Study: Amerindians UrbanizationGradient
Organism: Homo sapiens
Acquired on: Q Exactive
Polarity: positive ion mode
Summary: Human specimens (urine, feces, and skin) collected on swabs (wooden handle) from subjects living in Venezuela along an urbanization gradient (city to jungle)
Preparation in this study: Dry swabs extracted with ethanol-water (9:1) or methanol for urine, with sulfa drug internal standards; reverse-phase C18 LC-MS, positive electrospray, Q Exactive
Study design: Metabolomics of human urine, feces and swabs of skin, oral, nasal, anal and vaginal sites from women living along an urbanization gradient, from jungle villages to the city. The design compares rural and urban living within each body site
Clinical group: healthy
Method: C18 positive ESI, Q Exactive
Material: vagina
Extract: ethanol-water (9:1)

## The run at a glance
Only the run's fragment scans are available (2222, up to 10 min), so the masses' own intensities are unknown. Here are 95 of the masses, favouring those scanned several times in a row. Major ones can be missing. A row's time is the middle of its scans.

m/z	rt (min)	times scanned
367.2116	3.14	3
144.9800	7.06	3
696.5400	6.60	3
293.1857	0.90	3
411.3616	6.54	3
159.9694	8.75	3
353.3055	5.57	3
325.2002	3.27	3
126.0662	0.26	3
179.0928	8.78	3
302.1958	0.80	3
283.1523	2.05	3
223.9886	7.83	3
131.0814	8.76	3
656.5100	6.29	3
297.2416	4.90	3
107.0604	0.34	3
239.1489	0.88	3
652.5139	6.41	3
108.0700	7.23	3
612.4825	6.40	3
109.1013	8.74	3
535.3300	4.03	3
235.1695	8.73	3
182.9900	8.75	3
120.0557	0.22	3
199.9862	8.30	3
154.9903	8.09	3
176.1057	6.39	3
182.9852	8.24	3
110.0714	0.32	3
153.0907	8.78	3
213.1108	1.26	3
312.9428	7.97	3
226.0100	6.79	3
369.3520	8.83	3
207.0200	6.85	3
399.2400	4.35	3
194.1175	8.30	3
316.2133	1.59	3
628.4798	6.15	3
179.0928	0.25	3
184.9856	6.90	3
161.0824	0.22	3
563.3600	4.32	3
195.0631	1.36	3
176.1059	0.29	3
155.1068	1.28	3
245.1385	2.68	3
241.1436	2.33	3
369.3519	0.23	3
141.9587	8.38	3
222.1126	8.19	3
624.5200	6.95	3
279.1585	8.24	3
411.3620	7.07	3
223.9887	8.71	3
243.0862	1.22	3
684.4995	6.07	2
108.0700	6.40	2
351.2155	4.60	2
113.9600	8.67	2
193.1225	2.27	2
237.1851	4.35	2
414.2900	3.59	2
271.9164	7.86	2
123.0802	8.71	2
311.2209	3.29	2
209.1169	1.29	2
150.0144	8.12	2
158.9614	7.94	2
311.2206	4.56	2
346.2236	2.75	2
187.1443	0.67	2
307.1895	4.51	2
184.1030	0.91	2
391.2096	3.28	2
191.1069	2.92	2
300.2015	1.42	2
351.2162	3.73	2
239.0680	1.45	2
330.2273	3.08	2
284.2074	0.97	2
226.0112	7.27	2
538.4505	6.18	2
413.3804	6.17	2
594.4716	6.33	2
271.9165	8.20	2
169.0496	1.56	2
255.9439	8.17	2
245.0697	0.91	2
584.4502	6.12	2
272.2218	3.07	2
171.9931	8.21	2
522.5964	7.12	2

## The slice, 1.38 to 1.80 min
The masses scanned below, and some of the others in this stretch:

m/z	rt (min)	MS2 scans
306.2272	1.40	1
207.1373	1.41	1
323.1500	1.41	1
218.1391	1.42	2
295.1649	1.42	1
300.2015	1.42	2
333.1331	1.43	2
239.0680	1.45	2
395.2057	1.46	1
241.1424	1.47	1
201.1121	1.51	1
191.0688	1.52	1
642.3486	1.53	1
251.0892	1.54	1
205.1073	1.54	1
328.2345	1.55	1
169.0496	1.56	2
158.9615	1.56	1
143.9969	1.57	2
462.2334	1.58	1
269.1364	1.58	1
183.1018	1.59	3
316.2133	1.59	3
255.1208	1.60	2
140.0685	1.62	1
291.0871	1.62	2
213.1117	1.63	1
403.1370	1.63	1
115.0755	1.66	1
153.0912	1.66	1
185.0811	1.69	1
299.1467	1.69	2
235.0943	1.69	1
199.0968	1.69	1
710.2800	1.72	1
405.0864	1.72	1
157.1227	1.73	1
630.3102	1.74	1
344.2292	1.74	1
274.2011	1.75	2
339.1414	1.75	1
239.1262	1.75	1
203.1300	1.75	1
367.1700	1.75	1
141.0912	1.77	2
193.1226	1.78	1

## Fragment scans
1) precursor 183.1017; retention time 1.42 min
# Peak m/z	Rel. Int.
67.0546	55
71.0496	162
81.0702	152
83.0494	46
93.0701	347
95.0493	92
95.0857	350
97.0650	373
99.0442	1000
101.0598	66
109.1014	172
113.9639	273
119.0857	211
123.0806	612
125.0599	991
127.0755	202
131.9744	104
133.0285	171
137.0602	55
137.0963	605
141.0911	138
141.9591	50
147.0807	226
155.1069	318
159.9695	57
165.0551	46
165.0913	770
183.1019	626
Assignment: Ion formula C10H15O3+; adduct and structure open. Confidence 1.00.
Assigned peaks: 67.0546 C5H7+ loss of C5H8O3; 71.0496 C4H7O+ loss of C6H8O2; 81.0702 C6H9+ loss of C4H6O3; 83.0494 C5H7O+ loss of C5H8O2; 93.0701 C7H9+ loss of C3H6O3; 95.0493 C6H7O+ loss of C4H8O2; 95.0857 C7H11+ loss of C3H4O3; 97.0650 C6H9O+ loss of C4H6O2; 99.0442 C5H7O2+ loss of C5H8O; 101.0598 C5H9O2+ loss of C5H6O; 109.1014 C8H13+ loss of C2H2O3; 119.0857 C9H11+ loss of CH2O2 + H2O; 125.0599 C7H9O2+ loss of C3H6O; 127.0755 C7H11O2+ loss of C3H4O; 137.0602 C8H9O2+ loss of C2H6O; 137.0963 C9H13O+ loss of CH2O2; 141.0911 C8H13O2+ loss of C2H2O; 147.0807 C10H11O+ loss of 2 H2O; 155.1069 C9H15O2+ loss of CO; 165.0913 C10H13O2+ loss of H2O; 183.1019 precursor

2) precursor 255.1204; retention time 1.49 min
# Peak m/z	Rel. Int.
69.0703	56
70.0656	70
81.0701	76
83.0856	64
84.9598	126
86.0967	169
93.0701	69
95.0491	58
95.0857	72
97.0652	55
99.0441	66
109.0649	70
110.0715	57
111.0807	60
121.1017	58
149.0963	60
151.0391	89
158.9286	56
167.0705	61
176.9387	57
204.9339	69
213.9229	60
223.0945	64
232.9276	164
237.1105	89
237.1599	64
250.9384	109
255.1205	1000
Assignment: Precursor loses H2O to 237.1105, CH4O to 223.0945. By mass alone: 95.0857 C7H11+, 93.0701 C7H9+, 86.0967 C5H12N+, 83.0856 C6H11+, 81.0701 C6H9+, 70.0656 C4H8N+, 69.0703 C5H9+.

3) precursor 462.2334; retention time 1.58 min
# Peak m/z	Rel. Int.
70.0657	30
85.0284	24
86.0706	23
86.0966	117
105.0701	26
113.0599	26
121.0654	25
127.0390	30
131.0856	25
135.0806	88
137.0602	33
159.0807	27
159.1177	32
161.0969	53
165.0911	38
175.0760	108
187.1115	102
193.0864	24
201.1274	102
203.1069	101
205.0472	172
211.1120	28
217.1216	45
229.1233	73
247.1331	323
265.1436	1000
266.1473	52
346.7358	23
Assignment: Likely formula C21H32O10 ([M+NH4]+, ion C21H36NO10+). Confidence 0.95. Likely class: Prenol lipids.
Assigned peaks: 135.0806 C9H11O+; 161.0969 C11H13O+; 175.0760 C11H11O2+; 187.1115 C13H15O+; 201.1274 C14H17O+; 203.1069 C13H15O2+; 217.1216 C14H17O2+; 229.1233 C15H17O2+; 247.1331 C15H19O3+; 265.1436 C15H21O4+ loss of C6H15NO6
Ranked candidates for C21H32O10 [M+NH4]+: dihydrophaseic acid 4-O-glucoside, CC(C=CC1(O)C2(C)COC1(C)CC(OC1OC(CO)C(O)C(O)C1O)C2)=CC(=O)O (0.27); CC1C2(OC3OC(CO)C(O)C(O)C3O)CC34CC(=O)OC3(CC(O)C4C)C1(C)CO2 (0.05); not listed (0.68)

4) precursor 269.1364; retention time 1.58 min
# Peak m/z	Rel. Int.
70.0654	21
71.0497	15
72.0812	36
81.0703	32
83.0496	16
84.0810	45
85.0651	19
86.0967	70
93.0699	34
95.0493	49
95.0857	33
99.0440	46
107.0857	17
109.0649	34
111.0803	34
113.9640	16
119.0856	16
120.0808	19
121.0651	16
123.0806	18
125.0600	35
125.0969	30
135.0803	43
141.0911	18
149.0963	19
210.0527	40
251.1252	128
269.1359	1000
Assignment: Precursor loses H2O to 251.1252. By mass alone: 120.0808 C8H10N+, 119.0856 C9H11+, 107.0857 C8H11+, 95.0857 C7H11+, 93.0699 C7H9+, 86.0967 C5H12N+, 84.0810 C5H10N+, 81.0703 C6H9+, 72.0812 C4H10N+, 70.0654 C4H8N+. Formula candidates: C9H21N2O7+, score 0.41.

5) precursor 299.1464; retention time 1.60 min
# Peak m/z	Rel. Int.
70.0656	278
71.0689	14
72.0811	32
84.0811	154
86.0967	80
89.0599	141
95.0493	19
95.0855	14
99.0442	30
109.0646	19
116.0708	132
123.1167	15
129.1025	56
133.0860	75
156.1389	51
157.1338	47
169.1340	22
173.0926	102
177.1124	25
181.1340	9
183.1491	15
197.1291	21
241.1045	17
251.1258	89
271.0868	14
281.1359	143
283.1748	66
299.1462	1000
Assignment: Precursor loses H2O to 281.1359. By mass alone: 123.1167 C9H15+, 116.0708 C5H10NO2+, 89.0599 C4H9O2+, 86.0967 C5H12N+, 84.0811 C5H10N+, 72.0811 C4H10N+, 70.0656 C4H8N+.

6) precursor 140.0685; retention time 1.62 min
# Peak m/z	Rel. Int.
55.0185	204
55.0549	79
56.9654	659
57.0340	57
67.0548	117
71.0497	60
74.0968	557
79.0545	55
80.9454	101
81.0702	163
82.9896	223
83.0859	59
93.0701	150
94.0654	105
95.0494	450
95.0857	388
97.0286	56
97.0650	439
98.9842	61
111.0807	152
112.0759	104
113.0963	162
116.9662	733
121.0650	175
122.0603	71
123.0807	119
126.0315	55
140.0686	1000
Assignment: Best ion formula, uncertain: C5H11NNaO2+. The call may need more than this one scan. Some main peaks are unassigned, so the spectrum may be mixed.

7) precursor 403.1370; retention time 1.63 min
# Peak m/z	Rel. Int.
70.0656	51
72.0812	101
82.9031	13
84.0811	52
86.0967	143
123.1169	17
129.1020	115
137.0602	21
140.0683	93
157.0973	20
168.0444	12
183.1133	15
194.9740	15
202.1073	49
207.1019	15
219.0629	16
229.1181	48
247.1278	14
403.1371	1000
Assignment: By mass alone: 123.1169 C9H15+, 86.0967 C5H12N+, 84.0811 C5H10N+, 72.0812 C4H10N+, 70.0656 C4H8N+.

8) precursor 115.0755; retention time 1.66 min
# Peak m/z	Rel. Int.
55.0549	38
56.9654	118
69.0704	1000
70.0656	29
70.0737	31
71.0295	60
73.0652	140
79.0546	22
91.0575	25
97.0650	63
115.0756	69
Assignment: Likely formula C6H10O2 ([M+H]+, ion C6H11O2+). Confidence 0.96. Likely class: Lactones.
Assigned peaks: 69.0704 C5H9+ loss of CH2O2; 73.0652 C4H9O+ loss of C2H2O; 97.0650 C6H9O+ loss of H2O; 115.0756 precursor
Ranked candidates for C6H10O2 [M+H]+: Caprolactone, O=C1CCCCCO1 (0.27); 5-Hexanolide, CC1CCCC(=O)O1 (0.05); Gamma-Caprolactone, CCC1CCC(=O)O1 (0.04); not listed (0.64)

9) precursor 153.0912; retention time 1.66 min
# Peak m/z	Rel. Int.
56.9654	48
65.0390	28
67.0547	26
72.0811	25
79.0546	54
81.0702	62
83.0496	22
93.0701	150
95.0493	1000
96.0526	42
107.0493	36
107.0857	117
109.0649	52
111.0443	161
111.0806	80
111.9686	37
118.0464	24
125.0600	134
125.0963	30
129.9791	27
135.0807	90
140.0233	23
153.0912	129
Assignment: Ion formula C9H13O2+; adduct and structure open. Confidence 1.00.
Assigned peaks: 79.0546 C6H7+ loss of C3H6O2; 81.0702 C6H9+ loss of C3H4O2; 93.0701 C7H9+ loss of C2H4O2; 95.0493 C6H7O+ loss of C3H6O; 107.0857 C8H11+ loss of CH2O2; 109.0649 C7H9O+ loss of C2H4O; 111.0443 C6H7O2+ loss of C3H6; 111.0806 C7H11O+ loss of C2H2O; 125.0600 C7H9O2+ loss of C2H4; 135.0807 C9H11O+ loss of H2O; 153.0912 precursor

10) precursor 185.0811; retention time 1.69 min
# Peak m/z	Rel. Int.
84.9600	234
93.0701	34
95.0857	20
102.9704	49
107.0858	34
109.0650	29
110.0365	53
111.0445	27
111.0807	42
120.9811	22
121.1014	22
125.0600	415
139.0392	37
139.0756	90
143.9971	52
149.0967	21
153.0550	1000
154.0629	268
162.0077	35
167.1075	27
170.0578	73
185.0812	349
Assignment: C9H12O4, [M+H]+: 3,4,5-Trimethoxyphenol or an isomer (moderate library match). COc1cc(O)cc(OC)c1OC. Belongs to Benzenoids > Phenols.
Assigned peaks: 111.0445 C6H7O2+ loss of C3H6O2; 125.0600 C7H9O2+ loss of C2H4O2; 139.0392 C7H7O3+ loss of C2H6O; 153.0550 C8H9O3+ loss of CH4O; 154.0629 C8H10O3+•; 185.0812 precursor

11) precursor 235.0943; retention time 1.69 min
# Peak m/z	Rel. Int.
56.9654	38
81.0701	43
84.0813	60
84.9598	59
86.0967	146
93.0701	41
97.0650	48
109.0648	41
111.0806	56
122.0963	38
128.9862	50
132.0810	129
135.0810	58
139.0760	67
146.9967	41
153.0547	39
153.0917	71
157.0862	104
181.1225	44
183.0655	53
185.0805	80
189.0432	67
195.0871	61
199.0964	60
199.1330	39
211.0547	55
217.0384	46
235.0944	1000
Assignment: By mass alone: 132.0810 C9H10N+, 93.0701 C7H9+, 86.0967 C5H12N+, 84.0813 C5H10N+, 81.0701 C6H9+.

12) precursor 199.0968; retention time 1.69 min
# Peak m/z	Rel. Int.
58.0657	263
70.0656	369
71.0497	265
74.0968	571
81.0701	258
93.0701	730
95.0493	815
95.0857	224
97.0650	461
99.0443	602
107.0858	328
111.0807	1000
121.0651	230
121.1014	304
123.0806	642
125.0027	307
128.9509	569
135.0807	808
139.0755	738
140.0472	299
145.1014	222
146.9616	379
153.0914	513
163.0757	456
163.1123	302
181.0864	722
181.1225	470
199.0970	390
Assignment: Precursor loses H2O to 181.0864, CH2O2 to 153.0914, C2H4O2 to 139.0755, CH2O2 + H2O to 135.0807. By mass alone: 145.1014 C11H13+, 107.0858 C8H11+, 95.0857 C7H11+, 93.0701 C7H9+, 81.0701 C6H9+, 70.0656 C4H8N+, 58.0657 C3H8N+.

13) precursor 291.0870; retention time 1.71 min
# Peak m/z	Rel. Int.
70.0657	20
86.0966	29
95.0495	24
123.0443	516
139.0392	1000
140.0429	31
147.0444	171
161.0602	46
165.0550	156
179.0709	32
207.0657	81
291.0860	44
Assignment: Neutral formula C15H14O6 ([M+H]+); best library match epicatechin, SMILES Oc1cc(O)c2c(c1)OC(c1ccc(O)c(O)c1)C(O)C2. Ambiguous: 3`,4,4`,5,7-Pentahydroxyflavan (Oc1cc(O)c2c(c1)OC(c1ccc(O)c(O)c1)CC2O) fits too. Class: Phenylpropanoids and polyketides / Flavonoids.
Assigned peaks: 95.0495 C6H7O+ loss of C9H8O5; 123.0443 C7H7O2+ loss of C8H8O4; 139.0392 C7H7O3+ loss of C8H8O3; 147.0444 C9H7O2+ loss of C6H8O4; 161.0602 C10H9O2+ loss of C5H6O4; 165.0550 C9H9O3+ loss of C6H6O3; 179.0709 C10H11O3+ loss of C5H4O3; 207.0657 C11H11O4+ loss of C4H4O2; 291.0860 precursor

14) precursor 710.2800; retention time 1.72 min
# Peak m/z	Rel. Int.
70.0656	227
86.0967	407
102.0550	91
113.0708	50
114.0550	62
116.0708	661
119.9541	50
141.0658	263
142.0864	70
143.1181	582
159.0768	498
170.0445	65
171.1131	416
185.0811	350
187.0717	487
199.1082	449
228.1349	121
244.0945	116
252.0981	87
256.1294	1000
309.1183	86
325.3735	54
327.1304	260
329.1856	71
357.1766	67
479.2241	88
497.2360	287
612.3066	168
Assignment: Precursor loses H3PO4 to 612.3066. By mass alone: 141.0658 C6H9N2O2+, 116.0708 C5H10NO2+, 114.0550 C5H8NO2+, 102.0550 C4H8NO2+, 86.0967 C5H12N+, 70.0656 C4H8N+.

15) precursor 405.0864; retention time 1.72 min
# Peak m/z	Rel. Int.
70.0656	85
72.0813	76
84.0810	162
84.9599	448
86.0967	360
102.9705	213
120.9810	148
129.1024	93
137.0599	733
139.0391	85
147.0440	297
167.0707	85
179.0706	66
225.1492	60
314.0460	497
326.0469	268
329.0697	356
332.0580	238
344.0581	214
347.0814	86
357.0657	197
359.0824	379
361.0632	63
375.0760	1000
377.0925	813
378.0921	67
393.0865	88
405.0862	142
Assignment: Precursor loses CO to 377.0925, CH2O to 375.0760, CH2O2 to 359.0824. By mass alone: 86.0967 C5H12N+, 84.0810 C5H10N+, 72.0813 C4H10N+, 70.0656 C4H8N+. Formula candidates: C19H18ClN2O6+, score 0.17.

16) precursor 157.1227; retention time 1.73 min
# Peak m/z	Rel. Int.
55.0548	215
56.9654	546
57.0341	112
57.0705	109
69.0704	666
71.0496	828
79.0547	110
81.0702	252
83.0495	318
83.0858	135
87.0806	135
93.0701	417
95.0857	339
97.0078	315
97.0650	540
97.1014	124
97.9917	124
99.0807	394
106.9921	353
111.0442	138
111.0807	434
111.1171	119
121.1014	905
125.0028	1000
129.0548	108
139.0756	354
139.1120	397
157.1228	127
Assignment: Likely formula C9H16O2 ([M+H]+, ion C9H17O2+). Confidence 0.94.
Assigned peaks: 55.0548 C4H7+ loss of C5H10O2; 57.0341 C3H5O+ loss of C6H12O; 57.0705 C4H9+ loss of C5H8O2; 69.0704 C5H9+ loss of C4H8O2; 71.0496 C4H7O+ loss of C5H10O; 79.0547 C6H7+; 81.0702 C6H9+ loss of C3H8O2; 83.0495 C5H7O+ loss of C4H10O; 83.0858 C6H11+ loss of C3H6O2; 87.0806 C5H11O+ loss of C4H6O; 93.0701 C7H9+; 95.0857 C7H11+ loss of C2H6O2; 97.0650 C6H9O+ loss of C3H8O; 97.1014 C7H13+ loss of C2H4O2; 99.0807 C6H11O+ loss of C3H6O; 111.0807 C7H11O+ loss of C2H6O; 111.1171 C8H15+ loss of CH2O2; 139.1120 C9H15O+ loss of H2O; 157.1228 precursor

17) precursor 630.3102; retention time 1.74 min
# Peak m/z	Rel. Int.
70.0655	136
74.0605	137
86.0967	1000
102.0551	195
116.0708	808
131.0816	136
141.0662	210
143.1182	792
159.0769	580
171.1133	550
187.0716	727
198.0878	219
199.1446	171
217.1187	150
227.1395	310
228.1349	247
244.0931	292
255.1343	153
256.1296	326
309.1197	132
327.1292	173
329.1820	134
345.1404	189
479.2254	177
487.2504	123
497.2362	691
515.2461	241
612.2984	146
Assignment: Likely formula C26H43N7O11 ([M+H]+, ion C26H44N7O11+). Confidence 0.99. Likely class: Polypeptides.
Assigned peaks: 70.0655 C4H8N+; 74.0605 C3H8NO+; 86.0967 C5H12N+; 102.0551 C4H8NO2+; 116.0708 C5H10NO2+; 131.0816 C5H11N2O2+; 141.0662 C6H9N2O2+; 143.1182 C7H15N2O+; 159.0769 C6H11N2O3+; 171.1133 C8H15N2O2+; 198.0878 C8H12N3O3+; 199.1446 C10H19N2O2+; 227.1395 C11H19N2O3+; 228.1349 C10H18N3O3+; 487.2504 C20H35N6O8+ loss of C6H9NO3; 612.2984 C26H42N7O10+ loss of H2O

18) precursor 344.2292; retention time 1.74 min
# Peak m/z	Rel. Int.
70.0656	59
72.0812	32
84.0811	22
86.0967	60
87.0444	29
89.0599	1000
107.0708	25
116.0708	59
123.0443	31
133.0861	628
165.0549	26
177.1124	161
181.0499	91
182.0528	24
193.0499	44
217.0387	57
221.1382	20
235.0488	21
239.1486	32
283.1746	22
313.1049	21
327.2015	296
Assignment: heptaethylene glycol, OCCOCCOCCOCCOCCOCCOCCO; C14H30O8, [M+NH4]+. No standard was run. Confidence 0.94. Likely class: Organooxygen compounds.
Assigned peaks: 89.0599 C4H9O2+ (piece *CCOCCO); 177.1124 C8H17O4+ (piece *CCOCCOCCOCCO); 327.2015 C14H31O8+ loss of NH3
Ranked candidates for C14H30O8 [M+NH4]+: heptaethylene glycol, OCCOCCOCCOCCOCCOCCOCCO (0.94); not listed (0.06)

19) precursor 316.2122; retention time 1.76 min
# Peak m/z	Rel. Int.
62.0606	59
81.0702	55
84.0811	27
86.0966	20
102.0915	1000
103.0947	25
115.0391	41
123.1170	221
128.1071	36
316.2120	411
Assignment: Likely formula C16H29NO5 ([M+H]+, ion C16H30NO5+). Confidence 0.91. Likely class: Fatty Acyls.
Assigned peaks: 62.0606 C2H8NO+; 81.0702 C6H9+; 102.0915 C5H12NO+; 115.0391 C5H7O3+; 123.1170 C9H15+ loss of C7H15NO5; 316.2120 precursor
Ranked candidates for C16H29NO5 [M+H]+: COC(=O)CCC(=O)OCCN1C(C)(C)CC(O)CC1(C)C (0.11); CC1(C)CC(OC(=O)CCCC(=O)O)CC(C)(C)N1CCO (in silico) (0.03); COC(=O)CCC(=O)OC1CC(C)(C)N(CCO)C(C)(C)C1 (in silico) (0.03); not listed (0.83)

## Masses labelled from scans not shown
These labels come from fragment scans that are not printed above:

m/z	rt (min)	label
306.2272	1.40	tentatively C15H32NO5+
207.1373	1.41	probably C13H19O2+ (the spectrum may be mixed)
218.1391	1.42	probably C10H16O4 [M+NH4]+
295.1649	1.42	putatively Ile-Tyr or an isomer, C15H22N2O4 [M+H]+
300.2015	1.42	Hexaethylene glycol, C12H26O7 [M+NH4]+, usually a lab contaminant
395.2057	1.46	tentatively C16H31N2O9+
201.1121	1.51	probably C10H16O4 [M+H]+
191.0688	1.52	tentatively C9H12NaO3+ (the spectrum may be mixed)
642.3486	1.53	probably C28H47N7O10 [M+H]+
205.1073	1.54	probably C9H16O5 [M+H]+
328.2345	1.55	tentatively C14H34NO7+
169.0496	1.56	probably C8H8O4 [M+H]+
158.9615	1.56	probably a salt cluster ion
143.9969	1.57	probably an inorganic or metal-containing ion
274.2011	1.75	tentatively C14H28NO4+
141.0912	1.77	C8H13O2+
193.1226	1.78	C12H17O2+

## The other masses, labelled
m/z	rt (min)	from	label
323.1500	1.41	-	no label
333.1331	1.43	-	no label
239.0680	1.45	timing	probably [M+K]+ of the molecule that gives 201.1121 (C10H16O4)
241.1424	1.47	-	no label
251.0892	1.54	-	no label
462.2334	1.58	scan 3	probably C21H32O10 [M+NH4]+
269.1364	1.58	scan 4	no label
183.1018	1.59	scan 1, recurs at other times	C10H15O3+ (perhaps background, or a peak's tail)
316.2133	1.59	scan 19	probably C16H29NO5 [M+H]+
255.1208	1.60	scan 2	no label
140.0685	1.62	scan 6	tentatively C5H11NNaO2+ (the spectrum may be mixed)
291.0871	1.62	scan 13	putatively epicatechin or an isomer, C15H14O6 [M+H]+
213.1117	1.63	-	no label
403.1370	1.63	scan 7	no label
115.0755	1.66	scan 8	probably C6H10O2 [M+H]+
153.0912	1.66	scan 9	C9H13O2+
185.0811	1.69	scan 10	tentatively 3,4,5-Trimethoxyphenol or an isomer, C9H12O4 [M+H]+
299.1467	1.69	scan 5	no label
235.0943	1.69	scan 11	no label
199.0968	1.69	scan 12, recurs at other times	no label (perhaps background, or a peak's tail)
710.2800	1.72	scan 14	no label
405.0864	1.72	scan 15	no label
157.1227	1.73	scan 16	probably C9H16O2 [M+H]+
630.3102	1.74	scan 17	probably C26H43N7O11 [M+H]+
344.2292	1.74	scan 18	heptaethylene glycol, C14H30O8 [M+NH4]+, usually a lab contaminant
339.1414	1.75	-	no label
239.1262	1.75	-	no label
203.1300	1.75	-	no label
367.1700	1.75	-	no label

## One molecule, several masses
- At 1.51 min, 2 masses probably come from one molecule, C10H16O4: 201.1121 [M+H]+ and 239.0680 [M+K]+.